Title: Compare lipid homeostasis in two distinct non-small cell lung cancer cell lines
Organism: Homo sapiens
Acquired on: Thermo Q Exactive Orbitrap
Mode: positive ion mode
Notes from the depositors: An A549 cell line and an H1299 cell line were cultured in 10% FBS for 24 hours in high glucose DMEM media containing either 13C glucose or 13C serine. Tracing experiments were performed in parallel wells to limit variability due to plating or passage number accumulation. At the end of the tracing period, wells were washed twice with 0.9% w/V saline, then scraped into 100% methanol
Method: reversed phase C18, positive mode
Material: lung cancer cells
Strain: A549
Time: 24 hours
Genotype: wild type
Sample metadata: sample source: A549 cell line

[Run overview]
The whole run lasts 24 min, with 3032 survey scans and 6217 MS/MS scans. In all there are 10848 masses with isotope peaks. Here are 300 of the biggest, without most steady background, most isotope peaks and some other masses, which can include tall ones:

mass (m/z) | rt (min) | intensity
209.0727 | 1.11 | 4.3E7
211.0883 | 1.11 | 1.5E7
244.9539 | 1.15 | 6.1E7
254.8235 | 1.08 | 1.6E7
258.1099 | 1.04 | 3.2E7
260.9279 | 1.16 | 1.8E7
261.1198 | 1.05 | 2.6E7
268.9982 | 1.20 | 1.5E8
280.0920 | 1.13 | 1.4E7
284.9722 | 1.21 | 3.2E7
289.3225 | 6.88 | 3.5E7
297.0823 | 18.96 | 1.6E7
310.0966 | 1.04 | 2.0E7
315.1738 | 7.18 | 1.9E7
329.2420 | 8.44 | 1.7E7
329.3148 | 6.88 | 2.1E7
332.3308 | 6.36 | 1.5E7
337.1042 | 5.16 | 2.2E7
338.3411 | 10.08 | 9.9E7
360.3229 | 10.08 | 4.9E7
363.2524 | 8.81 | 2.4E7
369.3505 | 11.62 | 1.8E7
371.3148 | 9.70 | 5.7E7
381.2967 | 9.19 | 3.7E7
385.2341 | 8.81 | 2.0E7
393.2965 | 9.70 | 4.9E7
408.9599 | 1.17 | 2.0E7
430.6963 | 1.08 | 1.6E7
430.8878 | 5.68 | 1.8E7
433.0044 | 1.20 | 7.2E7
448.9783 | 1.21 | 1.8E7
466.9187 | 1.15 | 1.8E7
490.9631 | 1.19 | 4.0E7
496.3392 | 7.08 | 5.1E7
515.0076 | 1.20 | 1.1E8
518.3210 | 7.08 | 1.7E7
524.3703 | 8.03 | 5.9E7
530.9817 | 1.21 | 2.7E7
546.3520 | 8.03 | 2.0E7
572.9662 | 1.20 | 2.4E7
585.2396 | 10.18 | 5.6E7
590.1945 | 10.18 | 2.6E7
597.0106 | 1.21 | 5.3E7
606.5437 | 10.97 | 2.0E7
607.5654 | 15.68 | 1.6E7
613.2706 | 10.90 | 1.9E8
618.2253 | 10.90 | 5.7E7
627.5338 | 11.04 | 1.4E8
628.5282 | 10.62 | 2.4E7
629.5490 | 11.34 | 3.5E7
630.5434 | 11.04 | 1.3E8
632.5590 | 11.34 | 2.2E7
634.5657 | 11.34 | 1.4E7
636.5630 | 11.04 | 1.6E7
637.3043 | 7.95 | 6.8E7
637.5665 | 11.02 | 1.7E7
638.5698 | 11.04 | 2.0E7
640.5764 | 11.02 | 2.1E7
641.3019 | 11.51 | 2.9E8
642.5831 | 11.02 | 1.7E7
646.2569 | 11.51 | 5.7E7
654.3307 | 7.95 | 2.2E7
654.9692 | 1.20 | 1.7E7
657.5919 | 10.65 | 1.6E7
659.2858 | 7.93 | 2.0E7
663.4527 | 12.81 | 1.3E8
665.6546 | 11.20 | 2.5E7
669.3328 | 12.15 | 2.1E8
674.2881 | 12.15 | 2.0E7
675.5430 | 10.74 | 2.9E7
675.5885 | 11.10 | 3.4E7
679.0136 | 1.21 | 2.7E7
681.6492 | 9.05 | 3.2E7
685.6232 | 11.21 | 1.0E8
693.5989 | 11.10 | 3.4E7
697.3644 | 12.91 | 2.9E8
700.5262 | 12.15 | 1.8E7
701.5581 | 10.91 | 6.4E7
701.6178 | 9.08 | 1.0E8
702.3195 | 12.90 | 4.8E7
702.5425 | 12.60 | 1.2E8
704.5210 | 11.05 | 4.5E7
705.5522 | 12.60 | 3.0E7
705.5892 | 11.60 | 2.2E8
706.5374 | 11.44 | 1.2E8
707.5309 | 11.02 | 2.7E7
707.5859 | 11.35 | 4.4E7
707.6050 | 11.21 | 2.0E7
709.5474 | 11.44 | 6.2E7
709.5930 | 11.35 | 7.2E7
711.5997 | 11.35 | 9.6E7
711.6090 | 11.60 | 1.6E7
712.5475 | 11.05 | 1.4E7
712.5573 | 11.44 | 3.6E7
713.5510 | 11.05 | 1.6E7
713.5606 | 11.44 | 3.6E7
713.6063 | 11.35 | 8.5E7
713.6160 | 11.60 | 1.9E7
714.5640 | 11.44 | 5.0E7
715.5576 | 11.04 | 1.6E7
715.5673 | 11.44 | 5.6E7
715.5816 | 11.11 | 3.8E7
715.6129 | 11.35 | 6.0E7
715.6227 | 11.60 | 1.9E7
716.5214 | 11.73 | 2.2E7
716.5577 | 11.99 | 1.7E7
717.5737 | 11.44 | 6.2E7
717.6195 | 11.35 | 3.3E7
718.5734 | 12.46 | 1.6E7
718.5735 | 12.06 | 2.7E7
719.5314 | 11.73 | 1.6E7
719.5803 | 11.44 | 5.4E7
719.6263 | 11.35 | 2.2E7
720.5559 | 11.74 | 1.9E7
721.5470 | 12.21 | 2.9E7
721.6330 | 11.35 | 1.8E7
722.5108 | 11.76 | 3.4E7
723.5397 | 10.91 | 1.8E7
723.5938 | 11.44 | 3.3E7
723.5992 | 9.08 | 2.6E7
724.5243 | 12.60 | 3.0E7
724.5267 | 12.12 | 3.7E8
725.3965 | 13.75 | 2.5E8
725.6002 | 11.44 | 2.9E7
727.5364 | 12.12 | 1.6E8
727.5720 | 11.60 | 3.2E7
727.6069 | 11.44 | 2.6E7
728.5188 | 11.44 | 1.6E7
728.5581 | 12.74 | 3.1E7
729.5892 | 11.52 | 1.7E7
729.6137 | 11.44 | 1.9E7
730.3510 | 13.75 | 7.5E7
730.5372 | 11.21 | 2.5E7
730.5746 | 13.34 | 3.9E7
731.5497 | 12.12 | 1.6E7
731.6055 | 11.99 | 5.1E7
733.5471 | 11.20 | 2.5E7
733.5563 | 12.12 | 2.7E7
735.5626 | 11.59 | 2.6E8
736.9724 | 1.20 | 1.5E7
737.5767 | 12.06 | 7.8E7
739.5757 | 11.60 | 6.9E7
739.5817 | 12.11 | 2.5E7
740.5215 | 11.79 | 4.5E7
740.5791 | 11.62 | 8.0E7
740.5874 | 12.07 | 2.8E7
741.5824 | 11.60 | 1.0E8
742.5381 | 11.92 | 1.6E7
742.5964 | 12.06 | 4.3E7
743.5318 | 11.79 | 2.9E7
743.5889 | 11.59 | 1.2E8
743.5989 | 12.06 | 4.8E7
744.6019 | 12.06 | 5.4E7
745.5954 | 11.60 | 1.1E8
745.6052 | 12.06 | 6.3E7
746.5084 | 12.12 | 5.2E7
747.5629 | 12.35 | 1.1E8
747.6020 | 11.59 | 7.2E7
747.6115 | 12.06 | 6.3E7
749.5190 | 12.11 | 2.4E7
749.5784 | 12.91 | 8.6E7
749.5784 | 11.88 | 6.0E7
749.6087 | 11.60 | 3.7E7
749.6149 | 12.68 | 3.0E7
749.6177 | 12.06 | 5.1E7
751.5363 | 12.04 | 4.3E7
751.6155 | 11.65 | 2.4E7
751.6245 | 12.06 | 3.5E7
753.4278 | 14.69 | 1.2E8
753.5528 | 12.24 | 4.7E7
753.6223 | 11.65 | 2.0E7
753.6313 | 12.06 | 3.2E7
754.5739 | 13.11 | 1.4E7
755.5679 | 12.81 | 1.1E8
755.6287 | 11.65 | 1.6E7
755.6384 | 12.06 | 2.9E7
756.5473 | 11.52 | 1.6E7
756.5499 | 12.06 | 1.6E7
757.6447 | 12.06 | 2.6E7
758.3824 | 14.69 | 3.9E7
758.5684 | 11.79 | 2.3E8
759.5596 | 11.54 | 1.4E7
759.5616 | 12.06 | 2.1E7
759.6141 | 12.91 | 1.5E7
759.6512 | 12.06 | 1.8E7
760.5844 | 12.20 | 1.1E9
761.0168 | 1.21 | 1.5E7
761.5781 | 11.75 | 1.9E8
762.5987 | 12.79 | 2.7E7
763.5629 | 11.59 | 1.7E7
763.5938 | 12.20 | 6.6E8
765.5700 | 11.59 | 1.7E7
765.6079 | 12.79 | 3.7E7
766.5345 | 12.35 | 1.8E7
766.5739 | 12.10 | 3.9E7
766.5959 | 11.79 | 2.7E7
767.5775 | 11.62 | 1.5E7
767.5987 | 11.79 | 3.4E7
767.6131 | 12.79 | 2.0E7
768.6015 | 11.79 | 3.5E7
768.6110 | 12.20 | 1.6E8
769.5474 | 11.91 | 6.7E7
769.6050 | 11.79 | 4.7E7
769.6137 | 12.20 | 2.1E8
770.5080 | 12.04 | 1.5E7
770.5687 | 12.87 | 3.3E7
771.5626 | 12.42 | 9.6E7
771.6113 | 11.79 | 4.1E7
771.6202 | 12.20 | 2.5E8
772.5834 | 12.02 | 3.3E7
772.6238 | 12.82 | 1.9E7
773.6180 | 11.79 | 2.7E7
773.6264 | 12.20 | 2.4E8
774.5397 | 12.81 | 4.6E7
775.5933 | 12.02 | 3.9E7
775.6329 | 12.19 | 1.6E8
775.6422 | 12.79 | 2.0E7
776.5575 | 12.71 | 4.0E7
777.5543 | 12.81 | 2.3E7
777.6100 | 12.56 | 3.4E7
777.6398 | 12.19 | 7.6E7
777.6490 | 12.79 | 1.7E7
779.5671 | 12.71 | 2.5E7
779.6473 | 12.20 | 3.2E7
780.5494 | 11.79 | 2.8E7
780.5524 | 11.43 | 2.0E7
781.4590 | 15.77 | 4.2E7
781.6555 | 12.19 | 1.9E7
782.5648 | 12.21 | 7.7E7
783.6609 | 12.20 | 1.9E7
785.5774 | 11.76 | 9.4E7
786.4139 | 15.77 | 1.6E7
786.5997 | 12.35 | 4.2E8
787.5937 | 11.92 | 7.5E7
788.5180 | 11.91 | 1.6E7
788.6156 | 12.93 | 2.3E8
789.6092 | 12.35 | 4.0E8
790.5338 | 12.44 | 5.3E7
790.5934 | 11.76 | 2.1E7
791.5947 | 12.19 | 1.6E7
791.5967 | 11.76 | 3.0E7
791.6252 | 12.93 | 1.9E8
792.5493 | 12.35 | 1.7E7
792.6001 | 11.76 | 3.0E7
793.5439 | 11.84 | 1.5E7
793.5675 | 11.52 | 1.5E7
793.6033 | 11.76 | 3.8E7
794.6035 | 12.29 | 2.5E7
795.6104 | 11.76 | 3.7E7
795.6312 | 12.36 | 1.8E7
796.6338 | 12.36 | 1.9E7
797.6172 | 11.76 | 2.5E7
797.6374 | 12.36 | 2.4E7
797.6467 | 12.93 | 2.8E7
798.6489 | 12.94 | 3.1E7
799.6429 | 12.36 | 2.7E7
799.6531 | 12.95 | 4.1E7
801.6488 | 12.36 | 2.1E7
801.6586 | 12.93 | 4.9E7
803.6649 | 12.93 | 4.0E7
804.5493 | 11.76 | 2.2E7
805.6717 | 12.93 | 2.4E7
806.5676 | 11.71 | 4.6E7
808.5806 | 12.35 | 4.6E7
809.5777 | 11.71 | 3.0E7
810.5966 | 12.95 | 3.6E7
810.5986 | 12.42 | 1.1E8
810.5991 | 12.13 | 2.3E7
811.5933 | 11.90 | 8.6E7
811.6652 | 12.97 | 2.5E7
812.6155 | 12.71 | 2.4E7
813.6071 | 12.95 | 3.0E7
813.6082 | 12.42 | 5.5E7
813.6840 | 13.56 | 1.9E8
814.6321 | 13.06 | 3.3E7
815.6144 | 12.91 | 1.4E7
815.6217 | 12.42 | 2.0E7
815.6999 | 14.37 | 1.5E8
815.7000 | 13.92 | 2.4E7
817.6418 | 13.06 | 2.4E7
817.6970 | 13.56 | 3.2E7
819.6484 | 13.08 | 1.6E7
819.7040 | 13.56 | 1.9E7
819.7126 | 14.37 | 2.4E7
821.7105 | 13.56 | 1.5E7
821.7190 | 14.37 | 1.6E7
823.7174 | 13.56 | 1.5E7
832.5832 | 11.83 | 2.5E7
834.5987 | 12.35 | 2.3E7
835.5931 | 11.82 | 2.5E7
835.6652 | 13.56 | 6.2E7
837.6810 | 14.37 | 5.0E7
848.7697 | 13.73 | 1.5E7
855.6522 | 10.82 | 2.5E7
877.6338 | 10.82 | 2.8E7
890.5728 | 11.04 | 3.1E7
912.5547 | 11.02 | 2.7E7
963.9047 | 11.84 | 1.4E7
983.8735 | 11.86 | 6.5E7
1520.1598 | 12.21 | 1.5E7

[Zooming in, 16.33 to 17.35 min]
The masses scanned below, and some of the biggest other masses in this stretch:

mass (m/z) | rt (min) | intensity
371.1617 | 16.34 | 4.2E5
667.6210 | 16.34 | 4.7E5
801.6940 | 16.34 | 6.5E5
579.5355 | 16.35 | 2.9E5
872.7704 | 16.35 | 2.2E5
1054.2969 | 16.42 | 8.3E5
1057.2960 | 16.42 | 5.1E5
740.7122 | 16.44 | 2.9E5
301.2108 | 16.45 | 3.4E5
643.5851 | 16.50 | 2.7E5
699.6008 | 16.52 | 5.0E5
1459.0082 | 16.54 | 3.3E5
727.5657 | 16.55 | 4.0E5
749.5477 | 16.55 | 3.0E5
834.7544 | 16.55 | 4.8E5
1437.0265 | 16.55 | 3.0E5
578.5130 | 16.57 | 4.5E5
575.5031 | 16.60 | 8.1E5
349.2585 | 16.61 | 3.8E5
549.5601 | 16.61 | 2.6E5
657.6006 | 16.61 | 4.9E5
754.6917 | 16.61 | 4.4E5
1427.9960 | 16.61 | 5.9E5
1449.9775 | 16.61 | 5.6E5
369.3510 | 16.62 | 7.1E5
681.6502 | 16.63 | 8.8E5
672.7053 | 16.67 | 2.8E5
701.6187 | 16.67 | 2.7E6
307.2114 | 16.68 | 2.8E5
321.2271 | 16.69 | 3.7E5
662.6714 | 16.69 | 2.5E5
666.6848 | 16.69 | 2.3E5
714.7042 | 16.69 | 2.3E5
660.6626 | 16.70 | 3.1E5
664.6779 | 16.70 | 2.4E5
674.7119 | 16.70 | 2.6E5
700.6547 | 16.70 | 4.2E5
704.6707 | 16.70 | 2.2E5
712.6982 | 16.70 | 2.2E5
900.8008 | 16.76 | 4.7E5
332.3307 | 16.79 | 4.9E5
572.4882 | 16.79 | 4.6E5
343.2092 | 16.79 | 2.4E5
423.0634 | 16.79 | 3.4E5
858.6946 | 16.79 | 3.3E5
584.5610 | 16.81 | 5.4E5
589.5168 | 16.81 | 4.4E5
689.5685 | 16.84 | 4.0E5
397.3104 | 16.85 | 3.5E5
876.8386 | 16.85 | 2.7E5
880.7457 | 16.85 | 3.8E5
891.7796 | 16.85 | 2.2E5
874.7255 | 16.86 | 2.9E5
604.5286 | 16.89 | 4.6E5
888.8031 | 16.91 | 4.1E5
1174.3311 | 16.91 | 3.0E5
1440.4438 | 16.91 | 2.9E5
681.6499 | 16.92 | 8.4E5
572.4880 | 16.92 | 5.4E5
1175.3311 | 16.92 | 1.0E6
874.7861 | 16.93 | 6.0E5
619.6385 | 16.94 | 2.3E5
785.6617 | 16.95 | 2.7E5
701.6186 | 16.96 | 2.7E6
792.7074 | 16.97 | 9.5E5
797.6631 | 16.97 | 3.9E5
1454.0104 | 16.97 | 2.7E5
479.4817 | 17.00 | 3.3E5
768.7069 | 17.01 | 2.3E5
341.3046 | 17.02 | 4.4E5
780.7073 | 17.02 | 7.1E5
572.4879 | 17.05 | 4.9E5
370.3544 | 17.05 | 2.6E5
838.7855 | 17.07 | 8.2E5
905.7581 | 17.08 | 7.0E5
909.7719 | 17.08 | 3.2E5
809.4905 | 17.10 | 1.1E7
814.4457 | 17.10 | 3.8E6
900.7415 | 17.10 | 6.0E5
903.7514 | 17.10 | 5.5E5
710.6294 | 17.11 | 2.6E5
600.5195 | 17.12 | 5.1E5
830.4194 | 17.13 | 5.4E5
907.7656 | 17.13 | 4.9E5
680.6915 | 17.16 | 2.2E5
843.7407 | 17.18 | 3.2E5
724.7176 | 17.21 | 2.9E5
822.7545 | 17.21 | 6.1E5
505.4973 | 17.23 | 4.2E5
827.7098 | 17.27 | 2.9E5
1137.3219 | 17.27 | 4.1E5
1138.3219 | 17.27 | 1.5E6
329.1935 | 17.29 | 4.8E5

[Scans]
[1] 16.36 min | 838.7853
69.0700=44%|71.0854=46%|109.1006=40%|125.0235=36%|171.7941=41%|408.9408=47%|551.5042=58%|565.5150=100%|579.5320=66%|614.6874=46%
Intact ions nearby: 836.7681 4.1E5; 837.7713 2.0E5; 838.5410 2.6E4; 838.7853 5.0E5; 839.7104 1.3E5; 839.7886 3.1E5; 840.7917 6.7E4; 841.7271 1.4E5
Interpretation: triacylglycerol; TG 49:0; C52H100O6; [M+NH4]+.
Peaks:
69.0700 C5H9+
71.0854 C5H11+
109.1006 C8H13+
125.0235 C6H5O3+
551.5042 C35H67O4+
579.5320 C37H71O4+

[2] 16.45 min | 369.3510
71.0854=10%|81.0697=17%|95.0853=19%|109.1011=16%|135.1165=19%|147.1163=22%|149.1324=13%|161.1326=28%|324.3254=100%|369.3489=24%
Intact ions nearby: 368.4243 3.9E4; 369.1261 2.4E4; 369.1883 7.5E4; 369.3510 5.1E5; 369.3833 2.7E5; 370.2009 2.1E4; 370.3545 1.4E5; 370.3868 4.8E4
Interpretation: Ion formula C27H45+; adduct and structure open. Confidence 1.00.
Peaks:
71.0854 C5H11+
81.0697 C6H9+
95.0853 C7H11+
109.1011 C8H13+
135.1165 C10H15+
147.1163 C11H15+
149.1324 C11H17+
161.1326 C12H17+
369.3489 C27H45+ (precursor)
Ranked candidates:
Cholesterol, CC(C)CCCC(C)C1CCC2C3CC=C4CC(O)CCC4(C)C3CCC12C as [M+H-H2O]+ (0.19)
5-beta-cholestan-3-beta,6-beta-diol, CC(C)CCCC(C)C1CCC2C3CC(O)C4CC(O)CCC4(C)C3CCC12C as [M+H-2H2O]+ (0.10)
CC(C)CCCC(C)C1CCC2C3CCC4CC(O)CC(O)C4(C)C3CCC12C as [M+H-2H2O]+ (0.07)
5beta-cholestane-3alpha,7alpha-diol, CC(C)CCCC(C)C1CCC2C3C(O)CC4CC(O)CCC4(C)C3CCC12C as [M+H-2H2O]+ (0.05)
CC(CCC(C)(C)C)C1CCC2C3CC(O)C4CC(O)CCC4(C)C3CCC12C as [M+H-2H2O]+ (0.04)
something else (0.55)

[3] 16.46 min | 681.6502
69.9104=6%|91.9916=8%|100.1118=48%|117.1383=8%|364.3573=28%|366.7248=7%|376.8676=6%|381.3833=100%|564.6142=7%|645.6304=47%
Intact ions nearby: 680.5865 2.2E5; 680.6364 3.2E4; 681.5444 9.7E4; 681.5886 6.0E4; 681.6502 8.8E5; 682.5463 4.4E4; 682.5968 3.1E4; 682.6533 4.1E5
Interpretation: Ion C42H85N2O4+, likely [M+H]+ of C42H84N2O4; structure open. Confidence 0.98.
Peaks:
100.1118 C6H14N+
117.1383 C6H17N2+
364.3573 C24H46NO+
381.3833 C24H49N2O+
645.6304 C42H81N2O2+ (loss of 2 H2O)

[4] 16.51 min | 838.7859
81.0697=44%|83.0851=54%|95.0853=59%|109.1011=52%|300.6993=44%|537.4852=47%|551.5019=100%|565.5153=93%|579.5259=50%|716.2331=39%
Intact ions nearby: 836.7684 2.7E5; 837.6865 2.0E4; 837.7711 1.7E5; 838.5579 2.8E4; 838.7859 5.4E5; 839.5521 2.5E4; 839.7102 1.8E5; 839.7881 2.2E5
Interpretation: Level 3: TG 49:0 | C52H100O6 | [M+NH4]+.
Peaks:
81.0697 C6H9+
83.0851 C6H11+
95.0853 C7H11+
109.1011 C8H13+
537.4852 C34H65O4+
551.5019 C35H67O4+
565.5153 C36H69O4+

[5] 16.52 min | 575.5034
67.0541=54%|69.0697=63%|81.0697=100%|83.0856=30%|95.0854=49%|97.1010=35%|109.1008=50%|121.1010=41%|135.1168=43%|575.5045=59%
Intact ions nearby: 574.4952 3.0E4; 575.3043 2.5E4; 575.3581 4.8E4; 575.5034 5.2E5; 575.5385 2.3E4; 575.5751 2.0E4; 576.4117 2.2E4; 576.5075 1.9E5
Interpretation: Ion C37H67O4+, likely [M+H-H2O]+ of C37H68O5; structure open. This scan alone may not settle the call. Confidence 0.70.
Peaks:
67.0541 C5H7+
69.0697 C5H9+
81.0697 C6H9+
83.0856 C6H11+
95.0854 C7H11+
97.1010 C7H13+
109.1008 C8H13+
121.1010 C9H13+
135.1168 C10H15+
575.5045 C37H67O4+ (precursor)

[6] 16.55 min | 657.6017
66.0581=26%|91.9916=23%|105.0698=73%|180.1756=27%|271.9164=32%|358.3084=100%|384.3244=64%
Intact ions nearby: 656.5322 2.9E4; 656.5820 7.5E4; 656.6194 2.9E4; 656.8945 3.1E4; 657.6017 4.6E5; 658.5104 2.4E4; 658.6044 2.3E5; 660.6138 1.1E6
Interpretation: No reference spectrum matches. Candidate ion formulas, none certain: C40H81O6+ 0.35. Small ions: 105.0698 C8H9+.

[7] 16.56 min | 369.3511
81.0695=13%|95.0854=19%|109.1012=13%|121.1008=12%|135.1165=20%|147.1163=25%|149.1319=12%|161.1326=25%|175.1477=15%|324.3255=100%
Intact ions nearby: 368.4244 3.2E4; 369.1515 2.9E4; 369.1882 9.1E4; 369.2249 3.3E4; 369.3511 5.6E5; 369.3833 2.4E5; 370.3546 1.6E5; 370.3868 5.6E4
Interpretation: Tentative composition C27H45+. Confidence 0.90. Class: Steroids and steroid derivatives.
Peaks:
81.0695 C6H9+
95.0854 C7H11+
109.1012 C8H13+
121.1008 C9H13+
135.1165 C10H15+
147.1163 C11H15+
149.1319 C11H17+
161.1326 C12H17+
175.1477 C13H19+ (loss of C14H26)
Ranked candidates:
5-beta-cholestan-3-beta,6-beta-diol, CC(C)CCCC(C)C1CCC2C3CC(O)C4CC(O)CCC4(C)C3CCC12C as [M+H-2H2O]+ (0.09)
Cholesterol, CC(C)CCCC(C)C1CCC2C3CC=C4CC(O)CCC4(C)C3CCC12C as [M+H-H2O]+ (0.05)
5beta-cholestane-3alpha,7alpha-diol, CC(C)CCCC(C)C1CCC2C3C(O)CC4CC(O)CCC4(C)C3CCC12C as [M+H-2H2O]+ (0.04)
something else (0.82)

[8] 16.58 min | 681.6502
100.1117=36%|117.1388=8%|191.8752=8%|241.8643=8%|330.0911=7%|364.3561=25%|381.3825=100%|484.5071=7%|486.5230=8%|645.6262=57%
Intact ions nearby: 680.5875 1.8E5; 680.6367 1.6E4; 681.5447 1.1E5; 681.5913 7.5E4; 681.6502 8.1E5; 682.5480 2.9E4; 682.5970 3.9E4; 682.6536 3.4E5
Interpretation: Ion C42H85N2O4+, likely [M+H]+ of C42H84N2O4; structure open. Confidence 0.97.
Peaks:
100.1117 C6H14N+
117.1388 C6H17N2+
364.3561 C24H46NO+
381.3825 C24H49N2O+
484.5071 C31H66NO2+ (loss of C11H19NO2)
645.6262 C42H81N2O2+ (loss of 2 H2O)

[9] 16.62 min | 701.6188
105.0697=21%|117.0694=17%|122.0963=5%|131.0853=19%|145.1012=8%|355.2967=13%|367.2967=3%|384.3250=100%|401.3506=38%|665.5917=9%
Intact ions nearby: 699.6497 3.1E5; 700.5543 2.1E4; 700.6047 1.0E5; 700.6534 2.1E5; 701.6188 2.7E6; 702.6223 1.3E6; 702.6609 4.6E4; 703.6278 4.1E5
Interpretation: Tentative composition C44H81N2O4+. Confidence 0.67. Class: Fatty Acyls.
Peaks:
105.0697 C8H9+
117.0694 C9H9+
122.0963 C8H12N+
131.0853 C10H11+
145.1012 C11H13+
384.3250 C26H42NO+
401.3506 C26H45N2O+
Ranked candidates for C44H80N2O4 [M+H]+:
CCCCCCC(O)CCCCCCCCCCC(=O)NCc1cccc(CNC(=O)CCCCCCCCCCC(O)CCCCCC)c1 (0.47)
something else (0.53)

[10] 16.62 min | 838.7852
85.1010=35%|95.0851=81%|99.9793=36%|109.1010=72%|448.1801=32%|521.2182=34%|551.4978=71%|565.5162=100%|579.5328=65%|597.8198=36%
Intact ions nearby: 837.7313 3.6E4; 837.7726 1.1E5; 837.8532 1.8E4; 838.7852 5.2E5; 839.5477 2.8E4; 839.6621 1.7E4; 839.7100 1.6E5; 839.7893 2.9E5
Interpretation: Tentative composition C52H104NO6+.
Peaks:
85.1010 C6H13+
95.0851 C7H11+
99.9793 C3O4+•
109.1010 C8H13+
565.5162 C36H69O4+
579.5328 C37H71O4+

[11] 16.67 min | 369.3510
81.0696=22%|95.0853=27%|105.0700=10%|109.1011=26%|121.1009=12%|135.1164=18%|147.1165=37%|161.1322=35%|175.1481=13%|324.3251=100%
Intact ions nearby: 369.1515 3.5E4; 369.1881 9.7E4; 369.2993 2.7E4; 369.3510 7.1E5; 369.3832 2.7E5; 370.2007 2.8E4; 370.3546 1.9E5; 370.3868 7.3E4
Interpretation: Ion formula C27H45+; adduct and structure open. Confidence 1.00. Class: Steroids and steroid derivatives.
Peaks:
81.0696 C6H9+
95.0853 C7H11+
105.0700 C8H9+
109.1011 C8H13+
121.1009 C9H13+
135.1164 C10H15+
147.1165 C11H15+
161.1322 C12H17+
175.1481 C13H19+ (loss of C14H26)
Ranked candidates:
Cholesterol, CC(C)CCCC(C)C1CCC2C3CC=C4CC(O)CCC4(C)C3CCC12C as [M+H-H2O]+ (0.29)
5-beta-cholestan-3-beta,6-beta-diol, CC(C)CCCC(C)C1CCC2C3CC(O)C4CC(O)CCC4(C)C3CCC12C as [M+H-2H2O]+ (0.10)
CC(C)CCCC(C)C1CCC2C3CCC4CC(O)CC(O)C4(C)C3CCC12C as [M+H-2H2O]+ (0.05)
5beta-cholestane-3alpha,7alpha-diol, CC(C)CCCC(C)C1CCC2C3C(O)CC4CC(O)CCC4(C)C3CCC12C as [M+H-2H2O]+ (0.04)
5alpha-Hydroxycholesterol, CC(C)CCCC(C)C1CCC2C3CCC4(O)CC(O)CCC4(C)C3CCC12C as [M+H-2H2O]+ (0.03)
something else (0.49)

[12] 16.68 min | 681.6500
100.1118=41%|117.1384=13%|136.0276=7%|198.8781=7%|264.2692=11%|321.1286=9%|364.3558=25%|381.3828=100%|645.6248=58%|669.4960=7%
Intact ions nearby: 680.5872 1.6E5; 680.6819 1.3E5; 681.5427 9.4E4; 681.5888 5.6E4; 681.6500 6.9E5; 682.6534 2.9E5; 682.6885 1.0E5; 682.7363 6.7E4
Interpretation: Ion C42H85N2O4+, likely [M+H]+ of C42H84N2O4; structure open. Confidence 0.97. Class: Fatty Acyls.
Peaks:
100.1118 C6H14N+
117.1384 C6H17N2+
264.2692 C18H34N+
364.3558 C24H46NO+
381.3828 C24H49N2O+

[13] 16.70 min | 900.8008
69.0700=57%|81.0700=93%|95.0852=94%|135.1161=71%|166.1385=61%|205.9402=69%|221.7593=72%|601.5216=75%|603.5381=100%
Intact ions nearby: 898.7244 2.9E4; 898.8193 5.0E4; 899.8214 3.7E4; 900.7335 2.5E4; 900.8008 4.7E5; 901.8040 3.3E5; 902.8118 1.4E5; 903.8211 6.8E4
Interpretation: Ion formula C57H106NO6+; adduct and structure open.

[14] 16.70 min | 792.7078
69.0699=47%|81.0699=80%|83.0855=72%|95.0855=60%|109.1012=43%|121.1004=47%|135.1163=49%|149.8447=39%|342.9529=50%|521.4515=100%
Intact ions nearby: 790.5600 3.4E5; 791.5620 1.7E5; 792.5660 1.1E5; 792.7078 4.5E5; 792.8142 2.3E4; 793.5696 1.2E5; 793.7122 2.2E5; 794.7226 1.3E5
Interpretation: Tentative composition C49H94NO6+. Confidence 0.80.
Peaks:
69.0699 C5H9+
81.0699 C6H9+
83.0855 C6H11+
95.0855 C7H11+
109.1012 C8H13+
121.1004 C9H13+
135.1163 C10H15+

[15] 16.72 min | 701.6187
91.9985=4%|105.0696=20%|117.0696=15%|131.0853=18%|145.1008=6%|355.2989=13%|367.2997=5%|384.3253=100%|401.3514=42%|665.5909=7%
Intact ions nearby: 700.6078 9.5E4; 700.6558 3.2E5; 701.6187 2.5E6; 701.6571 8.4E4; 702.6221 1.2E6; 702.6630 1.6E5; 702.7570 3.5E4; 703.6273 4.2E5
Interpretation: Tentative composition C44H81N2O4+. Confidence 0.67. Class: Fatty Acyls.
Peaks:
91.9985 CH2NO4+
105.0696 C8H9+
117.0696 C9H9+
131.0853 C10H11+
145.1008 C11H13+
355.2989 C25H39O+
367.2997 C26H39O+
384.3253 C26H42NO+
401.3514 C26H45N2O+
Ranked candidates for C44H80N2O4 [M+H]+:
CCCCCCC(O)CCCCCCCCCCC(=O)NCc1cccc(CNC(=O)CCCCCCCCCCC(O)CCCCCC)c1 (0.47)
something else (0.53)

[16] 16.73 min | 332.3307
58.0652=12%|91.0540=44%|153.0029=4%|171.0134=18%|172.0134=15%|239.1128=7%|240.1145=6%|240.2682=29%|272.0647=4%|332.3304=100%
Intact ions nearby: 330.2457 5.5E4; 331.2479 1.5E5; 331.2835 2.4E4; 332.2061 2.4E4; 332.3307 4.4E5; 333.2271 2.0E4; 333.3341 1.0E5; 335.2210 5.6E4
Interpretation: [M]+ of C23H42N: Benzyl-dimethyl-tetradecylammonium, CCCCCCCCCCCCCC[N+](C)(C)Cc1ccccc1, or an isomer much like it. Confidence 0.98. Class: Benzene and substituted derivatives.
Peaks:
58.0652 C3H8N+
91.0540 C7H7+
240.2682 C16H34N+ (loss of C7H8)
332.3304 C23H42N+ (precursor)
Ranked candidates for C23H42N [M]+:
Benzyl-dimethyl-tetradecylammonium, CCCCCCCCCCCCCC[N+](C)(C)Cc1ccccc1 (0.48)
something else (0.52)

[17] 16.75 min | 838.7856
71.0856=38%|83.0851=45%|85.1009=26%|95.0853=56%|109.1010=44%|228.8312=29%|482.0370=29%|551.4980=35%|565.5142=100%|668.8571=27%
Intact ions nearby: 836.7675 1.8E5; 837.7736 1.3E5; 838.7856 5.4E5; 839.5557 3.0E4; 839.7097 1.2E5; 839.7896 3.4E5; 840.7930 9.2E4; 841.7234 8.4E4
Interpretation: [M+NH4]+ of TG 49:0, C52H100O6 (rule-based lipid annotation).
Peaks:
71.0856 C5H11+
83.0851 C6H11+
85.1009 C6H13+
95.0853 C7H11+
109.1010 C8H13+

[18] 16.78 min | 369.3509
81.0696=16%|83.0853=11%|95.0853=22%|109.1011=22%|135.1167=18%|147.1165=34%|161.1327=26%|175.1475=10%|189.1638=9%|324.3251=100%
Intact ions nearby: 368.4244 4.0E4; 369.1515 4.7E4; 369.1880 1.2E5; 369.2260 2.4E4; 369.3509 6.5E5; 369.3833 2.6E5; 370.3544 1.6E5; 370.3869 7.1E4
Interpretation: Ion formula C27H45+; adduct and structure open. Confidence 1.00. Class: Steroids and steroid derivatives.
Peaks:
81.0696 C6H9+
83.0853 C6H11+
95.0853 C7H11+
109.1011 C8H13+
135.1167 C10H15+
147.1165 C11H15+
161.1327 C12H17+
175.1475 C13H19+ (loss of C14H26)
189.1638 C14H21+ (loss of C13H24)
Ranked candidates:
Cholesterol, CC(C)CCCC(C)C1CCC2C3CC=C4CC(O)CCC4(C)C3CCC12C as [M+H-H2O]+ (0.29)
5-beta-cholestan-3-beta,6-beta-diol, CC(C)CCCC(C)C1CCC2C3CC(O)C4CC(O)CCC4(C)C3CCC12C as [M+H-2H2O]+ (0.10)
CC(C)CCCC(C)C1CCC2C3CCC4CC(O)CC(O)C4(C)C3CCC12C as [M+H-2H2O]+ (0.05)
5beta-cholestane-3alpha,7alpha-diol, CC(C)CCCC(C)C1CCC2C3C(O)CC4CC(O)CCC4(C)C3CCC12C as [M+H-2H2O]+ (0.04)
5alpha-Hydroxycholesterol, CC(C)CCCC(C)C1CCC2C3CCC4(O)CC(O)CCC4(C)C3CCC12C as [M+H-2H2O]+ (0.03)
something else (0.49)

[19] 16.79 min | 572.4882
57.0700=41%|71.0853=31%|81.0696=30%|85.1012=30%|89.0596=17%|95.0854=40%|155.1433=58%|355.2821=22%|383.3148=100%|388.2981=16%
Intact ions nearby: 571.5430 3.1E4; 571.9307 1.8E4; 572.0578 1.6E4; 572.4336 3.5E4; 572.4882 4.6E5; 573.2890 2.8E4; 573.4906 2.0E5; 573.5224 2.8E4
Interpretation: Level 3: TG 30:0 | C33H62O6 | [M+NH4]+.
Peaks:
57.0700 C4H9+
71.0853 C5H11+
81.0696 C6H9+
85.1012 C6H13+
95.0854 C7H11+
155.1433 C10H19O+
355.2821 C21H39O4+
383.3148 C23H43O4+ (loss of C10H23NO2)

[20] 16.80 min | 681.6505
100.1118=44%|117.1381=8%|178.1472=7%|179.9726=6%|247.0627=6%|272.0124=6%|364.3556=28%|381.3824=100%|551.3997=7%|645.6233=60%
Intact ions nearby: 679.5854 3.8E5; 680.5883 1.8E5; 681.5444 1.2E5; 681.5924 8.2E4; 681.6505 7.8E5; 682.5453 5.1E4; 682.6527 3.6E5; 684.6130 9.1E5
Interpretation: Ion C42H85N2O4+, likely [M+H]+ of C42H84N2O4; structure open. Confidence 0.98. Class: Fatty Acyls.
Peaks:
100.1118 C6H14N+
117.1381 C6H17N2+
364.3556 C24H46NO+
381.3824 C24H49N2O+

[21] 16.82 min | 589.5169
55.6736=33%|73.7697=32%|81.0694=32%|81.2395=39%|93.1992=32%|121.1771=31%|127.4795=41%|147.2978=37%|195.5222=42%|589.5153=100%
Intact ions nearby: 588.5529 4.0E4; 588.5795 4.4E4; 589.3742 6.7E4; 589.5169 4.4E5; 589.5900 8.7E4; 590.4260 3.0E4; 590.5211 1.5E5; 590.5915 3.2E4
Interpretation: Tentative composition C33H69N2O6+. Another ion of the same compound would help confirm this. Much of the strong signal is not assigned to this ion.

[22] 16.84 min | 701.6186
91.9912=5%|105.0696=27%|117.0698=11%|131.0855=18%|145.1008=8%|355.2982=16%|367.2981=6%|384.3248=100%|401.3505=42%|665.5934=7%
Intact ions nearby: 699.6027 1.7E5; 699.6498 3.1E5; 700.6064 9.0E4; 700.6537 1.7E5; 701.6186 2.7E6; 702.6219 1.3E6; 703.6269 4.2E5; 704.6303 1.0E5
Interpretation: Tentative composition C44H81N2O4+. Confidence 0.67. Class: Fatty Acyls.
Peaks:
105.0696 C8H9+
117.0698 C9H9+
131.0855 C10H11+
145.1008 C11H13+
355.2982 C25H39O+
367.2981 C26H39O+
384.3248 C26H42NO+
401.3505 C26H45N2O+
Ranked candidates for C44H80N2O4 [M+H]+:
CCCCCCC(O)CCCCCCCCCCC(=O)NCc1cccc(CNC(=O)CCCCCCCCCCC(O)CCCCCC)c1 (0.47)
something else (0.53)

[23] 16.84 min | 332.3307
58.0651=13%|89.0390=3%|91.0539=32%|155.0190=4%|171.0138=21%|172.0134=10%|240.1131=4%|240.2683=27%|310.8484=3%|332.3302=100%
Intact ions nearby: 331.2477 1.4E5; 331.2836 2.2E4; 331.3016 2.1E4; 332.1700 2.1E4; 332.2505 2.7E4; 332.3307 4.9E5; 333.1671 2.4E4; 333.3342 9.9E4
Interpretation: [M]+ of C23H42N: Benzyl-dimethyl-tetradecylammonium, CCCCCCCCCCCCCC[N+](C)(C)Cc1ccccc1, or an isomer much like it. Confidence 0.98.
Peaks:
58.0651 C3H8N+
89.0390 C7H5+
91.0539 C7H7+
240.2683 C16H34N+ (loss of C7H8)
332.3302 C23H42N+ (precursor)
Ranked candidates for C23H42N [M]+:
Benzyl-dimethyl-tetradecylammonium, CCCCCCCCCCCCCC[N+](C)(C)Cc1ccccc1 (0.48)
something else (0.52)

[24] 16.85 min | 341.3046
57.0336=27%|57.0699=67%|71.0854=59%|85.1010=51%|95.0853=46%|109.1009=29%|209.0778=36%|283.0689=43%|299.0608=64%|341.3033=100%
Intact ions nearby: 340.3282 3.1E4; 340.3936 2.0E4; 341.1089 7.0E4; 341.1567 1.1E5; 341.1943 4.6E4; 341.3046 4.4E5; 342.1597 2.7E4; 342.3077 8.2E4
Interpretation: A weak lead: MG 18:0, C21H42O4, [M+H-H2O]+. Confidence 0.55.
Peaks:
57.0336 C3H5O+
57.0699 C4H9+
71.0854 C5H11+
85.1010 C6H13+
95.0853 C7H11+
109.1009 C8H13+
341.3033 C21H41O3+ (precursor)

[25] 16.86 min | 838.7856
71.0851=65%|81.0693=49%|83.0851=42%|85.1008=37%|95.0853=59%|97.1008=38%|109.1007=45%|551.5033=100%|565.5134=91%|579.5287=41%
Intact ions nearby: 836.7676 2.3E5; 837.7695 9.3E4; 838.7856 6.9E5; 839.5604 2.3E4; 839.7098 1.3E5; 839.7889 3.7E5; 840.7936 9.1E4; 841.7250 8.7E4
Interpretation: Ion C52H104NO6+, likely [M+NH4]+ of C52H100O6; structure open. Confidence 0.95. Class: Glycerolipids.
Peaks:
71.0851 C5H11+
81.0693 C6H9+
83.0851 C6H11+
85.1008 C6H13+
95.0853 C7H11+
97.1008 C7H13+
109.1007 C8H13+
551.5033 C35H67O4+

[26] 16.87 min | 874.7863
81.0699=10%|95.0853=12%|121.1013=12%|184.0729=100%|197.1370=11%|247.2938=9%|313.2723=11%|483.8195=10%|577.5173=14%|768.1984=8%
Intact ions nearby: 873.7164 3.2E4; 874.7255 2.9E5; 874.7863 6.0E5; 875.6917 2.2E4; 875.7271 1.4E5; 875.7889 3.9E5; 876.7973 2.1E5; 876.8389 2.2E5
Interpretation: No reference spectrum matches. No formula scored well. Small ions: 121.1013 C9H13+, 95.0853 C7H11+, 81.0699 C6H9+.

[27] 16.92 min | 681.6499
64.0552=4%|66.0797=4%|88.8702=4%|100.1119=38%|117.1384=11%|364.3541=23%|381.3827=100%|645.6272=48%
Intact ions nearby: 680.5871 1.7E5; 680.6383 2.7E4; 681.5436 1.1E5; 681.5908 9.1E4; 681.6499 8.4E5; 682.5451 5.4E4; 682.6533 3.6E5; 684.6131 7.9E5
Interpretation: Ion C42H85N2O4+, likely [M+H]+ of C42H84N2O4; structure open. Confidence 0.99. Class: Fatty Acyls.
Peaks:
100.1119 C6H14N+
117.1384 C6H17N2+
381.3827 C24H49N2O+
645.6272 C42H81N2O2+ (loss of 2 H2O)

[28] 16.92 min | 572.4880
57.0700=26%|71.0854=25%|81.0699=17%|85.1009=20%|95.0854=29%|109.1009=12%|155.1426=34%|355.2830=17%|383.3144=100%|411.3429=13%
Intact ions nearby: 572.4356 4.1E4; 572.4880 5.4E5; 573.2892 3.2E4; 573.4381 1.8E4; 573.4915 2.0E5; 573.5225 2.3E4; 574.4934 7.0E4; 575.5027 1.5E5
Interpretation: [M+NH4]+ of TG 30:0, C33H62O6 (rule-based lipid annotation). Sum composition; the individual chains are not resolved.
Peaks:
57.0700 C4H9+
71.0854 C5H11+
81.0699 C6H9+
85.1009 C6H13+
95.0854 C7H11+
109.1009 C8H13+
155.1426 C10H19O+
355.2830 C21H39O4+
383.3144 C23H43O4+ (loss of C10H23NO2)

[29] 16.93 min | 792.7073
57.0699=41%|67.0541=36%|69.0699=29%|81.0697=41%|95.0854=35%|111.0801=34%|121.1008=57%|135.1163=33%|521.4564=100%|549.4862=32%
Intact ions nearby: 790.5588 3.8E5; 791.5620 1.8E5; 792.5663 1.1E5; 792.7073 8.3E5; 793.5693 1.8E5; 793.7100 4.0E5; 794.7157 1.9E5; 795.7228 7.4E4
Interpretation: Ion C49H94NO6+, likely [M+NH4]+ of C49H90O6; structure open. Confidence 1.00. Class: Glycerolipids.
Peaks:
57.0699 C4H9+
67.0541 C5H7+
69.0699 C5H9+
81.0697 C6H9+
95.0854 C7H11+
111.0801 C7H11O+
121.1008 C9H13+
135.1163 C10H15+
521.4564 C33H61O4+
549.4862 C35H65O4+

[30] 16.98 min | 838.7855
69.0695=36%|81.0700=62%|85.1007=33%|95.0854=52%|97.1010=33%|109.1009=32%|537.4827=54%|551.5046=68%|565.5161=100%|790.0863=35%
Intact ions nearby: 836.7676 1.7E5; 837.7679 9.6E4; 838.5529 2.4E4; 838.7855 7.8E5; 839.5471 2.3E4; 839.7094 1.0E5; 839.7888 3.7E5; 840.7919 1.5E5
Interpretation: [M+NH4]+ of TG 49:0, C52H100O6 (rule-based lipid annotation). Only the total of carbons and double bonds is known.
Peaks:
69.0695 C5H9+
81.0700 C6H9+
85.1007 C6H13+
95.0854 C7H11+
97.1010 C7H13+
109.1009 C8H13+
551.5046 C35H67O4+
565.5161 C36H69O4+

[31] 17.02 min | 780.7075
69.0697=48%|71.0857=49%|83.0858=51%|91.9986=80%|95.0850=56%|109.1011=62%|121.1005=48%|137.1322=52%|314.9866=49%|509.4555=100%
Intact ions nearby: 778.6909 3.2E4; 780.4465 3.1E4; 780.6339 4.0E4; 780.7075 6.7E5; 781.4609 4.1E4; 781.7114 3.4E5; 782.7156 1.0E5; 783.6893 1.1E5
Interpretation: Tentative composition C48H94NO6+. Confidence 0.74.
Peaks:
69.0697 C5H9+
71.0857 C5H11+
83.0858 C6H11+
95.0850 C7H11+
109.1011 C8H13+
121.1005 C9H13+
137.1322 C10H17+
509.4555 C32H61O4+

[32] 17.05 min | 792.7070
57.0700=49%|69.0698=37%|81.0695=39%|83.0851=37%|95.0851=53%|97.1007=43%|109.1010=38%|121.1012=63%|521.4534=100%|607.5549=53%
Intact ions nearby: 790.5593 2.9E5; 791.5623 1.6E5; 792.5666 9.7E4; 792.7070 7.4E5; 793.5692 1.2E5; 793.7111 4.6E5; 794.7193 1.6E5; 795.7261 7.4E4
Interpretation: Ion formula C49H94NO6+; adduct and structure open. Confidence 1.00. Class: Glycerolipids.
Peaks:
57.0700 C4H9+
69.0698 C5H9+
81.0695 C6H9+
83.0851 C6H11+
95.0851 C7H11+
97.1007 C7H13+
109.1010 C8H13+
121.1012 C9H13+
521.4534 C33H61O4+

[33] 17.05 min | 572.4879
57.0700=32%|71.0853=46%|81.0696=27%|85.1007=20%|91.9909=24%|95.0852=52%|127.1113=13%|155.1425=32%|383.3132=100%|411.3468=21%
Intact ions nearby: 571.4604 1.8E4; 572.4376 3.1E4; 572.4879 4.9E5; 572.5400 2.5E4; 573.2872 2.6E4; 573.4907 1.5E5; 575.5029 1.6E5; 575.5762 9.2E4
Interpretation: Lipid: TG 30:0 (C33H62O6, [M+NH4]+).
Peaks:
57.0700 C4H9+
71.0853 C5H11+
81.0696 C6H9+
85.1007 C6H13+
95.0852 C7H11+
127.1113 C8H15O+
155.1425 C10H19O+
383.3132 C23H43O4+ (loss of C10H23NO2)
411.3468 C25H47O4+ (loss of C8H19NO2)

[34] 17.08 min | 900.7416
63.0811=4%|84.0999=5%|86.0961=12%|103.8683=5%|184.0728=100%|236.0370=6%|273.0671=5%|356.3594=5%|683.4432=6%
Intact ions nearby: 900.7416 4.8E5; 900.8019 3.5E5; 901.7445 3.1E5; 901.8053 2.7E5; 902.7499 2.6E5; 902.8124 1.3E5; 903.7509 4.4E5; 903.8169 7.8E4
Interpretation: Fragments are those of a phosphatidylcholine. Mass fits PC 44:1, C52H102NO8P, as [M+H]+. Only the total of carbons and double bonds is known.
Peaks:
86.0961 C5H12N+
184.0728 C5H15NO4P+
273.0671 C15H14O3P+

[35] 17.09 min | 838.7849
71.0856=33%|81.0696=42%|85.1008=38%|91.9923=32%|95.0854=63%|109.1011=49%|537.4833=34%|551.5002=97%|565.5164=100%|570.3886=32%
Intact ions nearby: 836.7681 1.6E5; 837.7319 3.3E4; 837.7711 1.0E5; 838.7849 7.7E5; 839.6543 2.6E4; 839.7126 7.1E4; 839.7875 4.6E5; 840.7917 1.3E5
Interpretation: [M+NH4]+ of TG 49:0, C52H100O6 (rule-based lipid annotation).
Peaks:
71.0856 C5H11+
81.0696 C6H9+
85.1008 C6H13+
95.0854 C7H11+
109.1011 C8H13+
551.5002 C35H67O4+
565.5164 C36H69O4+

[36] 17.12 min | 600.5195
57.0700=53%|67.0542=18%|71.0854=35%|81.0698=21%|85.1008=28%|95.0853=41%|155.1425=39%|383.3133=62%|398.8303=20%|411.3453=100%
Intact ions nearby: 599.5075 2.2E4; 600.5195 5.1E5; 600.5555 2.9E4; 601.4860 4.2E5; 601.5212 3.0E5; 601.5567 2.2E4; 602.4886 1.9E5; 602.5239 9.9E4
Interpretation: triacylglycerol; TG 32:0; C35H66O6; [M+NH4]+. Sum composition; the individual chains are not resolved.
Peaks:
57.0700 C4H9+
67.0542 C5H7+
71.0854 C5H11+
81.0698 C6H9+
85.1008 C6H13+
95.0853 C7H11+
155.1425 C10H19O+
383.3133 C23H43O4+
411.3453 C25H47O4+ (loss of C10H23NO2)

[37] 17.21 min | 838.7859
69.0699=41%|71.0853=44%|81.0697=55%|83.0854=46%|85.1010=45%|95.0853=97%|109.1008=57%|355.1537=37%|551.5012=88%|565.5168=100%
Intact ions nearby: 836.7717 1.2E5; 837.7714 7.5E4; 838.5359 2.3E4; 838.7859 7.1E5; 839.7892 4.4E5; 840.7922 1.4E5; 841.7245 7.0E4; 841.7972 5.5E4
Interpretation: Ion formula C52H104NO6+; adduct and structure open. Confidence 1.00. Class: Glycerolipids.
Peaks:
69.0699 C5H9+
71.0853 C5H11+
81.0697 C6H9+
83.0854 C6H11+
85.1010 C6H13+
95.0853 C7H11+
109.1008 C8H13+
551.5012 C35H67O4+
565.5168 C36H69O4+

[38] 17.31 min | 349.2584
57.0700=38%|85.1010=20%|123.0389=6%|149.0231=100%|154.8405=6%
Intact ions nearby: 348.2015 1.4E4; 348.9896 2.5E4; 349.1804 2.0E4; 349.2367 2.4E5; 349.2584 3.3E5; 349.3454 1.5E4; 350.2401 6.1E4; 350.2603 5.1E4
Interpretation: Tentative composition C18H37O6+.

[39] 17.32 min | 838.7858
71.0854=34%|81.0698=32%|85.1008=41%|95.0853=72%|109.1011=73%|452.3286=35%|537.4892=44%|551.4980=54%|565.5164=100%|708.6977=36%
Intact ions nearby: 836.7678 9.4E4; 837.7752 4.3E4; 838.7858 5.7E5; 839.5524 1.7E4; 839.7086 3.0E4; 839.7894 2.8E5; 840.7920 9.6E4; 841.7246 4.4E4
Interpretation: Ion C52H104NO6+, likely [M+NH4]+ of C52H100O6; structure open. Confidence 0.96. Class: Glycerolipids.
Peaks:
71.0854 C5H11+
81.0698 C6H9+
85.1008 C6H13+
95.0853 C7H11+
109.1011 C8H13+
565.5164 C36H69O4+

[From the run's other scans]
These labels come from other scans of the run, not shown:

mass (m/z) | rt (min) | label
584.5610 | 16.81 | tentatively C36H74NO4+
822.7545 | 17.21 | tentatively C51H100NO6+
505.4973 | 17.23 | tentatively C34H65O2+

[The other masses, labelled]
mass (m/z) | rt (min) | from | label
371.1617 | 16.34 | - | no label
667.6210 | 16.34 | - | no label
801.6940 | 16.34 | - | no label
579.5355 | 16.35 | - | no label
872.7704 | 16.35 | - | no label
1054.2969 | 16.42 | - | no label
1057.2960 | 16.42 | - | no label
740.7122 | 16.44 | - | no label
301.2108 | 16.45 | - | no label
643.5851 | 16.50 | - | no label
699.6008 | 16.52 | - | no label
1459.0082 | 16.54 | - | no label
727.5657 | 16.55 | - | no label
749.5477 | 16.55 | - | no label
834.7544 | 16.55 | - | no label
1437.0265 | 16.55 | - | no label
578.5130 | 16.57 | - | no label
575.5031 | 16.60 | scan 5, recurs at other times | probably C37H68O5 [M+H-H2O]+ (perhaps background, or a peak's tail)
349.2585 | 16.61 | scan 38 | tentatively C18H37O6+
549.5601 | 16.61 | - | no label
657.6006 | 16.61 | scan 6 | no label
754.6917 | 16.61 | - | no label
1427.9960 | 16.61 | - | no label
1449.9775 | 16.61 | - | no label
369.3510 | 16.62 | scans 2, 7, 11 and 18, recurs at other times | C27H45+ (perhaps background, or a peak's tail)
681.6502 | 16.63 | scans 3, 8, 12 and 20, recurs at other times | probably C42H84N2O4 [M+H]+ (perhaps background, or a peak's tail)
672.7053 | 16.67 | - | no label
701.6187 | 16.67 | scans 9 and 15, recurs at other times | tentatively C44H81N2O4+ (perhaps background, or a peak's tail)
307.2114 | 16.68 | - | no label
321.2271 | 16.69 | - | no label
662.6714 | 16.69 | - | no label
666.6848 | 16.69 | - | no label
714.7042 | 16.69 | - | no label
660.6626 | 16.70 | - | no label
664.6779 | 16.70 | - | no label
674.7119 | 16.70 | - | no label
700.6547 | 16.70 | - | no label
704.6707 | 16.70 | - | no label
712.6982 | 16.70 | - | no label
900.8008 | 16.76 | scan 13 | probably C57H106NO6+
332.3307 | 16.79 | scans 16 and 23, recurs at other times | Benzyl-dimethyl-tetradecylammonium or an isomer, C23H42N [M]+, usually a lab contaminant (perhaps background, or a peak's tail)
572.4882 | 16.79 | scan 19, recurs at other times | TG 30:0, C33H62O6 [M+NH4]+ (perhaps background, or a peak's tail)
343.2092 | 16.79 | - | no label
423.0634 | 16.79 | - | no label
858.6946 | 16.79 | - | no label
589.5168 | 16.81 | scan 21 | tentatively C33H69N2O6+ (the spectrum may be mixed)
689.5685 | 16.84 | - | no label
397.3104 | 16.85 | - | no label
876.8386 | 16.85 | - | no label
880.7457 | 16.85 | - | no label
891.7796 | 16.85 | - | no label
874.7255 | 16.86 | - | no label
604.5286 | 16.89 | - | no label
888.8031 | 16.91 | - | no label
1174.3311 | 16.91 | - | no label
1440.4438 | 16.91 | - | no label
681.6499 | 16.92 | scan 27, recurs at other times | probably C42H84N2O4 [M+H]+ (perhaps background, or a peak's tail)
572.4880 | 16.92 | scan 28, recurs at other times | TG 30:0, C33H62O6 [M+NH4]+ (perhaps background, or a peak's tail)
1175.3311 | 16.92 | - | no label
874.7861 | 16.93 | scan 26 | no label
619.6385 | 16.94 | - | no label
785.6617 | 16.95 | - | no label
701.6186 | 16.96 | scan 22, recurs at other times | tentatively C44H81N2O4+ (perhaps background, or a peak's tail)
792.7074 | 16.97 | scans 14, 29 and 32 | probably C49H90O6 [M+NH4]+
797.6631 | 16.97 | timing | probably [M+Na]+ of the molecule that gives 792.7074 (C49H90O6)
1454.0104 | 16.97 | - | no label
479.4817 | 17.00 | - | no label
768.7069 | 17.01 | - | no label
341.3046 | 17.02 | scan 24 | tentatively MG 18:0, C21H42O4 [M+H-H2O]+
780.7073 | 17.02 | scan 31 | tentatively C48H94NO6+
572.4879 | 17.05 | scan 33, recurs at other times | TG 30:0, C33H62O6 [M+NH4]+ (perhaps background, or a peak's tail)
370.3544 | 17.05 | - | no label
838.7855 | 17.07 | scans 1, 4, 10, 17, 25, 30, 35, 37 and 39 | TG 49:0, C52H100O6 [M+NH4]+
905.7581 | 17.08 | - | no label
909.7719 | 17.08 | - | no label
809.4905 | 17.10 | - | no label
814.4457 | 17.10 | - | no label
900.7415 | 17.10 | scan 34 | PC 44:1, C52H102NO8P [M+H]+
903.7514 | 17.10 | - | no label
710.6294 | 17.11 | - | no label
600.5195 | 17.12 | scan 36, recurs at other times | TG 32:0, C35H66O6 [M+NH4]+ (perhaps background, or a peak's tail)
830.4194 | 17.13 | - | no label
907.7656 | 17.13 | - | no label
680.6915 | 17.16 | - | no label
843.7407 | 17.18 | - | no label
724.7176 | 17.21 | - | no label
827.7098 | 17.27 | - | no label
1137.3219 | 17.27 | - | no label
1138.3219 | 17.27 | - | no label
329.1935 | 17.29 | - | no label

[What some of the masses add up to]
- At 16.97 min, 2 masses probably come from one molecule, C49H90O6: 792.7074 [M+NH4]+ and 797.6631 [M+Na]+.